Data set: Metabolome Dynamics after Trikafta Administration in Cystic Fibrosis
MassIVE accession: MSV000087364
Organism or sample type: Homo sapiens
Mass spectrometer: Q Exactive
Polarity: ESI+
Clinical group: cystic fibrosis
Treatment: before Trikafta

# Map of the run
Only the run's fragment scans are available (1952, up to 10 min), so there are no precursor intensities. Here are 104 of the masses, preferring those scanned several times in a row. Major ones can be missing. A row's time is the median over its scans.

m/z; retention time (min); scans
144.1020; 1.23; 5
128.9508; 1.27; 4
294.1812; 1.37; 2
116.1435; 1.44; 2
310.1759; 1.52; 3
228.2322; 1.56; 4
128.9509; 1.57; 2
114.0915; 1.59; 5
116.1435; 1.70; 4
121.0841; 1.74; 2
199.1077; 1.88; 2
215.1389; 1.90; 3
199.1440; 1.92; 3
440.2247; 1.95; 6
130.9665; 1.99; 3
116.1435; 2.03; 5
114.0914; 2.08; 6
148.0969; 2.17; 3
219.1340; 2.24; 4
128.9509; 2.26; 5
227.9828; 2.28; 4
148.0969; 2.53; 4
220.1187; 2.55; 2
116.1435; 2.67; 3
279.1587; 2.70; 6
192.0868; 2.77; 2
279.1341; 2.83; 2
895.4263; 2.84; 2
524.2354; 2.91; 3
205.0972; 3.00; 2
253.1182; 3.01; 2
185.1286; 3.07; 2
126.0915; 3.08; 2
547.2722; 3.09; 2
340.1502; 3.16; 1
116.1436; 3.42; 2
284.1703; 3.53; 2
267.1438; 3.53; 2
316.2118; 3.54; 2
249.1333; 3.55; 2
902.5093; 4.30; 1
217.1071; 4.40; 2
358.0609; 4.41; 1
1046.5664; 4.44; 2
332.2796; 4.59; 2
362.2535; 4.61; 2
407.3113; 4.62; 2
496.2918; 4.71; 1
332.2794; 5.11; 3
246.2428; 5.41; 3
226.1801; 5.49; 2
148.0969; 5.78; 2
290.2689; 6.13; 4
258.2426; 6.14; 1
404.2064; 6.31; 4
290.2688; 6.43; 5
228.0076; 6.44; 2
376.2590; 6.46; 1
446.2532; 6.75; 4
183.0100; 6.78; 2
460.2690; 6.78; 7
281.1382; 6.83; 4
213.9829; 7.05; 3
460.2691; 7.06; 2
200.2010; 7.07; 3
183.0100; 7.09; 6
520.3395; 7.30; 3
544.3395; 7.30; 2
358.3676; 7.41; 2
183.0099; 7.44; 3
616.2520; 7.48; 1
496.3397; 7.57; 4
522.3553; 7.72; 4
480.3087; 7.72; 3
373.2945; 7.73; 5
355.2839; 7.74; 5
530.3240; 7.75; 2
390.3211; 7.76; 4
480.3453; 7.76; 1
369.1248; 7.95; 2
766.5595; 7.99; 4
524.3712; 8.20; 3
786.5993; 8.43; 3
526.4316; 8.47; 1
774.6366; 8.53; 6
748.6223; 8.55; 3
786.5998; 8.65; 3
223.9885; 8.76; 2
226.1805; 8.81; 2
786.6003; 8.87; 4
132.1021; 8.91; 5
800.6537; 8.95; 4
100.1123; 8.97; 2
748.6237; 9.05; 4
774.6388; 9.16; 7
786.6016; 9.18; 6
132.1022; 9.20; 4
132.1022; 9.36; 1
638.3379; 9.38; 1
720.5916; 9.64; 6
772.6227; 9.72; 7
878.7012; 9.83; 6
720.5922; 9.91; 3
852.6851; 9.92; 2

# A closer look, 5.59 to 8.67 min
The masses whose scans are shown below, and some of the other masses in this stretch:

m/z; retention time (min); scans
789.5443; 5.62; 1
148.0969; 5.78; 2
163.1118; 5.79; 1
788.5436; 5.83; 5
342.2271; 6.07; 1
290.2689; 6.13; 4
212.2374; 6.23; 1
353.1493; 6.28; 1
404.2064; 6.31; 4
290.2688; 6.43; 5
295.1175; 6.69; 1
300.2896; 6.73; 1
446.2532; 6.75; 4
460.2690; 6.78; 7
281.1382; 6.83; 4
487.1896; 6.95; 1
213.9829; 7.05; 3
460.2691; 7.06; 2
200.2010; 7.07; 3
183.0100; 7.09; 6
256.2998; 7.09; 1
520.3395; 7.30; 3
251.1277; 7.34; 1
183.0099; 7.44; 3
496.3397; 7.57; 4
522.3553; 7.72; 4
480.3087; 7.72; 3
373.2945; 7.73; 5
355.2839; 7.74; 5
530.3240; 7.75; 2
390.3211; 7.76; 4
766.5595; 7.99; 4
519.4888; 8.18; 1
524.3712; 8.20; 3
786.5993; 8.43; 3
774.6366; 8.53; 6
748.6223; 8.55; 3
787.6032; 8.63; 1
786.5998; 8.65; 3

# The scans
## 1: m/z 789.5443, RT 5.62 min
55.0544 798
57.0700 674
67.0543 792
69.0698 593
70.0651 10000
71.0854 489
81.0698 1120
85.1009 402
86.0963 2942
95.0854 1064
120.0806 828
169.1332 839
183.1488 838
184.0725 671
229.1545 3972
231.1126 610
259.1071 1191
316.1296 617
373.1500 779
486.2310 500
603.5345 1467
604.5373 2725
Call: Tentatively the lipid PS 36:2 (C42H78NO10P, [M+H]+). The selected precursor is its M+1 isotope peak.

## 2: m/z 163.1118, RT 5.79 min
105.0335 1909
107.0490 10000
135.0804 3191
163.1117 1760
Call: Composition C11H15O+; not identified further.
Peak formulas, by exact mass:
105.0335 = C7H5O+ (C4H10 lost)
107.0490 = C7H7O+ (C4H8 lost)
135.0804 = C9H11O+ (C2H4 lost)
163.1117 = C11H15O+ (precursor)
Chance of each structure for C11H16O2 [M+H-H2O]+:
1-(4-ethoxyphenyl)propan-1-ol, CCOc1ccc(C(O)CC)cc1 0.18
none of these 0.82

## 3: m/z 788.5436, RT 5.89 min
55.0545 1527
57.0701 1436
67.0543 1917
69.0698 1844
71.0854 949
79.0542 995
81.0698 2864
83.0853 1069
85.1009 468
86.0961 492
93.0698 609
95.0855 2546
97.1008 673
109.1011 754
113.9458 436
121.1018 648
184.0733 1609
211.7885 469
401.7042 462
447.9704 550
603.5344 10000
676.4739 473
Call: PS 36:2, C42H78NO10P, [M+H]+; phosphatidylserine by its class-specific fragments.
Peak formulas, by exact mass:
55.0545 = C4H7+
57.0701 = C4H9+
67.0543 = C5H7+
69.0698 = C5H9+
71.0854 = C5H11+
79.0542 = C6H7+
81.0698 = C6H9+
83.0853 = C6H11+
85.1009 = C6H13+
93.0698 = C7H9+
95.0855 = C7H11+
97.1008 = C7H13+
109.1011 = C8H13+
121.1018 = C9H13+
603.5344 = C39H71O4+ (C3H8NO6P lost)

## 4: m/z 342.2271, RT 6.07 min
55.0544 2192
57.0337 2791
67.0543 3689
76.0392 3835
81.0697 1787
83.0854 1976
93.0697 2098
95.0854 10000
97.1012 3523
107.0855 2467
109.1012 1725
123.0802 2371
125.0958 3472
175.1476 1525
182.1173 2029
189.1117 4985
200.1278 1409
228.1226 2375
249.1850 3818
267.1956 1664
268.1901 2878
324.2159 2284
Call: Tentatively the lipid FA 16:2;O2 amide of glycine (C18H31NO5, [M+H]+).
Peak formulas, by exact mass:
55.0544 = C4H7+
57.0337 = C3H5O+
67.0543 = C5H7+
76.0392 = C2H6NO2+
81.0697 = C6H9+
83.0854 = C6H11+
93.0697 = C7H9+
95.0854 = C7H11+
97.1012 = C7H13+
107.0855 = C8H11+
109.1012 = C8H13+
123.0802 = C8H11O+
125.0958 = C8H13O+
175.1476 = C13H19+ (C5H13NO5 lost)
182.1173 = C10H16NO2+ (C8H16O3 lost)
189.1117 = C9H17O4+ (C9H15NO lost)
200.1278 = C10H18NO3+ (C8H14O2 lost)
228.1226 = C11H18NO4+ (C7H14O lost)
249.1850 = C16H25O2+ (C2H7NO3 lost)
267.1956 = C16H27O3+ (C2H5NO2 lost)
268.1901 = C15H26NO3+ (C3H6O2 lost)
324.2159 = C18H30NO4+ (H2O lost)

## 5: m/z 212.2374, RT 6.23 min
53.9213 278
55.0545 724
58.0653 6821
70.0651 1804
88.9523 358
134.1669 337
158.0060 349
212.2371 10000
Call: Composition C14H30N+; not identified further.
Peak formulas, by exact mass:
55.0545 = C4H7+ (C10H23N lost)
58.0653 = C3H8N+ (C11H22 lost)
70.0651 = C4H8N+ (C10H22 lost)
212.2371 = C14H30N+ (precursor)

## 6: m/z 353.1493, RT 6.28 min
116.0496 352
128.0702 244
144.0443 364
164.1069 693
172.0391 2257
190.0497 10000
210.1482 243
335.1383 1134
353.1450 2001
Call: Tentative composition C20H21N2O4+. Class: Benzene and substituted derivatives.
Peak formulas, by exact mass:
164.1069 = C10H14NO+ (C10H7NO3 lost)
172.0391 = C10H6NO2+ (C10H15NO2 lost)
190.0497 = C10H8NO3+ (C10H13NO lost)
335.1383 = C20H19N2O3+ (H2O lost)

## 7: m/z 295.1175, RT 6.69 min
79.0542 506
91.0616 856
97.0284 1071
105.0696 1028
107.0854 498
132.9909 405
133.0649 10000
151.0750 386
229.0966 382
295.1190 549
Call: Composition C15H19O6+; not identified further.
Peak formulas, by exact mass:
79.0542 = C6H7+
97.0284 = C5H5O2+ (C10H14O4 lost)
105.0696 = C8H9+ (C7H10O6 lost)
107.0854 = C8H11+ (C7H8O6 lost)
133.0649 = C9H9O+ (C6H10O5 lost)
295.1190 = C15H19O6+ (precursor)

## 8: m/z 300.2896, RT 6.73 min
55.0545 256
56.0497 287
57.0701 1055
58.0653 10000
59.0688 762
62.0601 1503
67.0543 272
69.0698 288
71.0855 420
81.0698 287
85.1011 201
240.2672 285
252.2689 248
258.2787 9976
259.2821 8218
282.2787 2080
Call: C18H38NO2+; most likely C18H37NO2 as [M+H]+. No structure assigned.
Peak formulas, by exact mass:
57.0701 = C4H9+
58.0653 = C3H8N+
62.0601 = C2H8NO+
71.0855 = C5H11+
258.2787 = C16H36NO+ (C2H2O lost)
282.2787 = C18H36NO+ (H2O lost)

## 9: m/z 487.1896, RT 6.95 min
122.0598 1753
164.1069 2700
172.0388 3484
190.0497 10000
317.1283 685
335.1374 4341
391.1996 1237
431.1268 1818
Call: Losses from the precursor: C4H8 to 431.1268. Formula candidates: C25H31N2O6S+, score 0.76. The first would be C25H30N2O6S as [M+H]+. Assuming C25H31N2O6S+: fragments: 431.1268 C21H23N2O6S+, 317.1283 C20H17N2O2+, 190.0497 C10H8NO3+, 172.0388 C10H6NO2+, 164.1069 C10H14NO+, 122.0598 C7H8NO+.

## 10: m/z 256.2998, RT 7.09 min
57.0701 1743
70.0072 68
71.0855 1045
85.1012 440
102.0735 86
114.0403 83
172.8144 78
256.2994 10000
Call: Composition C17H38N+; not identified further. Class: Organonitrogen compounds.
Peak formulas, by exact mass:
57.0701 = C4H9+ (C13H29N lost)
71.0855 = C5H11+ (C12H27N lost)
85.1012 = C6H13+ (C11H25N lost)
256.2994 = C17H38N+ (precursor)

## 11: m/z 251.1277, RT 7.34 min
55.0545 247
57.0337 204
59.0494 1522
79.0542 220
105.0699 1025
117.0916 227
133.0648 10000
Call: C14H19O4+; most likely C14H18O4 as [M+H]+. No structure assigned.
Peak formulas, by exact mass:
59.0494 = C3H7O+ (C11H12O3 lost)
105.0699 = C8H9+ (C6H10O4 lost)
133.0648 = C9H9O+ (C5H10O3 lost)

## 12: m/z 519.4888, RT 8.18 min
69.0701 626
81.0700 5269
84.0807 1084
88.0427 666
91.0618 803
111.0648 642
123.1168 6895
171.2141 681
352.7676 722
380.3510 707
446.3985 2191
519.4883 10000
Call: C33H63N2O2+; most likely C33H62N2O2 as [M+H]+. No structure assigned.
Peak formulas, by exact mass:
69.0701 = C5H9+
81.0700 = C6H9+
84.0807 = C5H10N+
123.1168 = C9H15+
380.3510 = C24H46NO2+ (C9H17N lost)
446.3985 = C29H52NO2+ (C4H11N lost)
519.4883 = C33H63N2O2+ (precursor)
Chance of each structure for C33H62N2O2 [M+H]+:
CCCCCCCCCCCCCCCCCCCCC1CC(=O)N(C2CC(C)(C)NC(C)(C)C2)C1=O (in silico) 0.19
CCCCCCCCCCC1(CCCCCCCCCC)CC(=O)N(C2CC(C)(C)NC(C)(C)C2)C1=O 0.05
none of these 0.76

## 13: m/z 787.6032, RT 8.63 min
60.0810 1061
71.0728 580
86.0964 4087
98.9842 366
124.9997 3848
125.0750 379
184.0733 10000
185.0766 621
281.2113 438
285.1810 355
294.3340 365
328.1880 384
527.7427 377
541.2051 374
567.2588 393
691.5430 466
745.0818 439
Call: Composition C44H85NO8P+; not identified further. Class: Glycerophospholipids. The selected precursor is its M+1 isotope peak.

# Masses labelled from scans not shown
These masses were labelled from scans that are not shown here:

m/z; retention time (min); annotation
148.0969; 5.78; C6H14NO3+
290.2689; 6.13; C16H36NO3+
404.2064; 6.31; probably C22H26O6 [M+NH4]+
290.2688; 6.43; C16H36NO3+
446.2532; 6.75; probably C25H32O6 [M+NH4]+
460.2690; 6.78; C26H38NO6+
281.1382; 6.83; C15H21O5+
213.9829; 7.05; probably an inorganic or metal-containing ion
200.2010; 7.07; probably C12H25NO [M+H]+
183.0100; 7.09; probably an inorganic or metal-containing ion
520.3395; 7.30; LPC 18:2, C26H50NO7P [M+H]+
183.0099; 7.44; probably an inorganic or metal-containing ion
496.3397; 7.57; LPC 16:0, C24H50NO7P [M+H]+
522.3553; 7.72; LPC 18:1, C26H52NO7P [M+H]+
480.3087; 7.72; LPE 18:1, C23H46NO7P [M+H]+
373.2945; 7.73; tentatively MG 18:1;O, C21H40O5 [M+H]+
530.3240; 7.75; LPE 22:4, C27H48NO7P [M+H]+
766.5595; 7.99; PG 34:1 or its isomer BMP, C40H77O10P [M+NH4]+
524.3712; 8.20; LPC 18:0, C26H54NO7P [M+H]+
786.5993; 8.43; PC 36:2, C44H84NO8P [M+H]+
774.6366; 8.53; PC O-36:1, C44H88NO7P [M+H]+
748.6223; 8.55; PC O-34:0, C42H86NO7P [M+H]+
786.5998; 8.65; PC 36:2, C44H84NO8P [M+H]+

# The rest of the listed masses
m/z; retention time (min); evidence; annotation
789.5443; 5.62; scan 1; perhaps an isotope peak of C42H79NO10P+
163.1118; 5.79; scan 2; C11H15O+
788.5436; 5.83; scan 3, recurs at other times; PS 36:2, C42H78NO10P [M+H]+ (perhaps background, or a peak's tail)
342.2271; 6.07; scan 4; tentatively FA 16:2;O2 amide of glycine, C18H31NO5 [M+H]+
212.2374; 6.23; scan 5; C14H30N+
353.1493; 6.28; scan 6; tentatively C20H21N2O4+
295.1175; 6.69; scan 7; C15H19O6+
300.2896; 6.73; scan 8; probably C18H37NO2 [M+H]+
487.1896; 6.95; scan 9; unlabelled
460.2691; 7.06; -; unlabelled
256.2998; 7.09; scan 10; C17H38N+
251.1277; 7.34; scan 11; probably C14H18O4 [M+H]+
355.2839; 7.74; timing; probably [M+H-H2O]+ of the molecule that gives 373.2945 (tentatively MG 18:1;O)
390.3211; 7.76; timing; probably [M+NH4]+ of the molecule that gives 373.2945 (tentatively MG 18:1;O)
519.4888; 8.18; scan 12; probably C33H62N2O2 [M+H]+
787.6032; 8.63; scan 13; perhaps an isotope peak of C44H85NO8P+

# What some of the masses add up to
- At 7.73 min, 3 masses probably come from one molecule, tentatively MG 18:1;O (C21H40O5): 373.2945 [M+H]+, 390.3211 [M+NH4]+ and 355.2839 [M+H-H2O]+.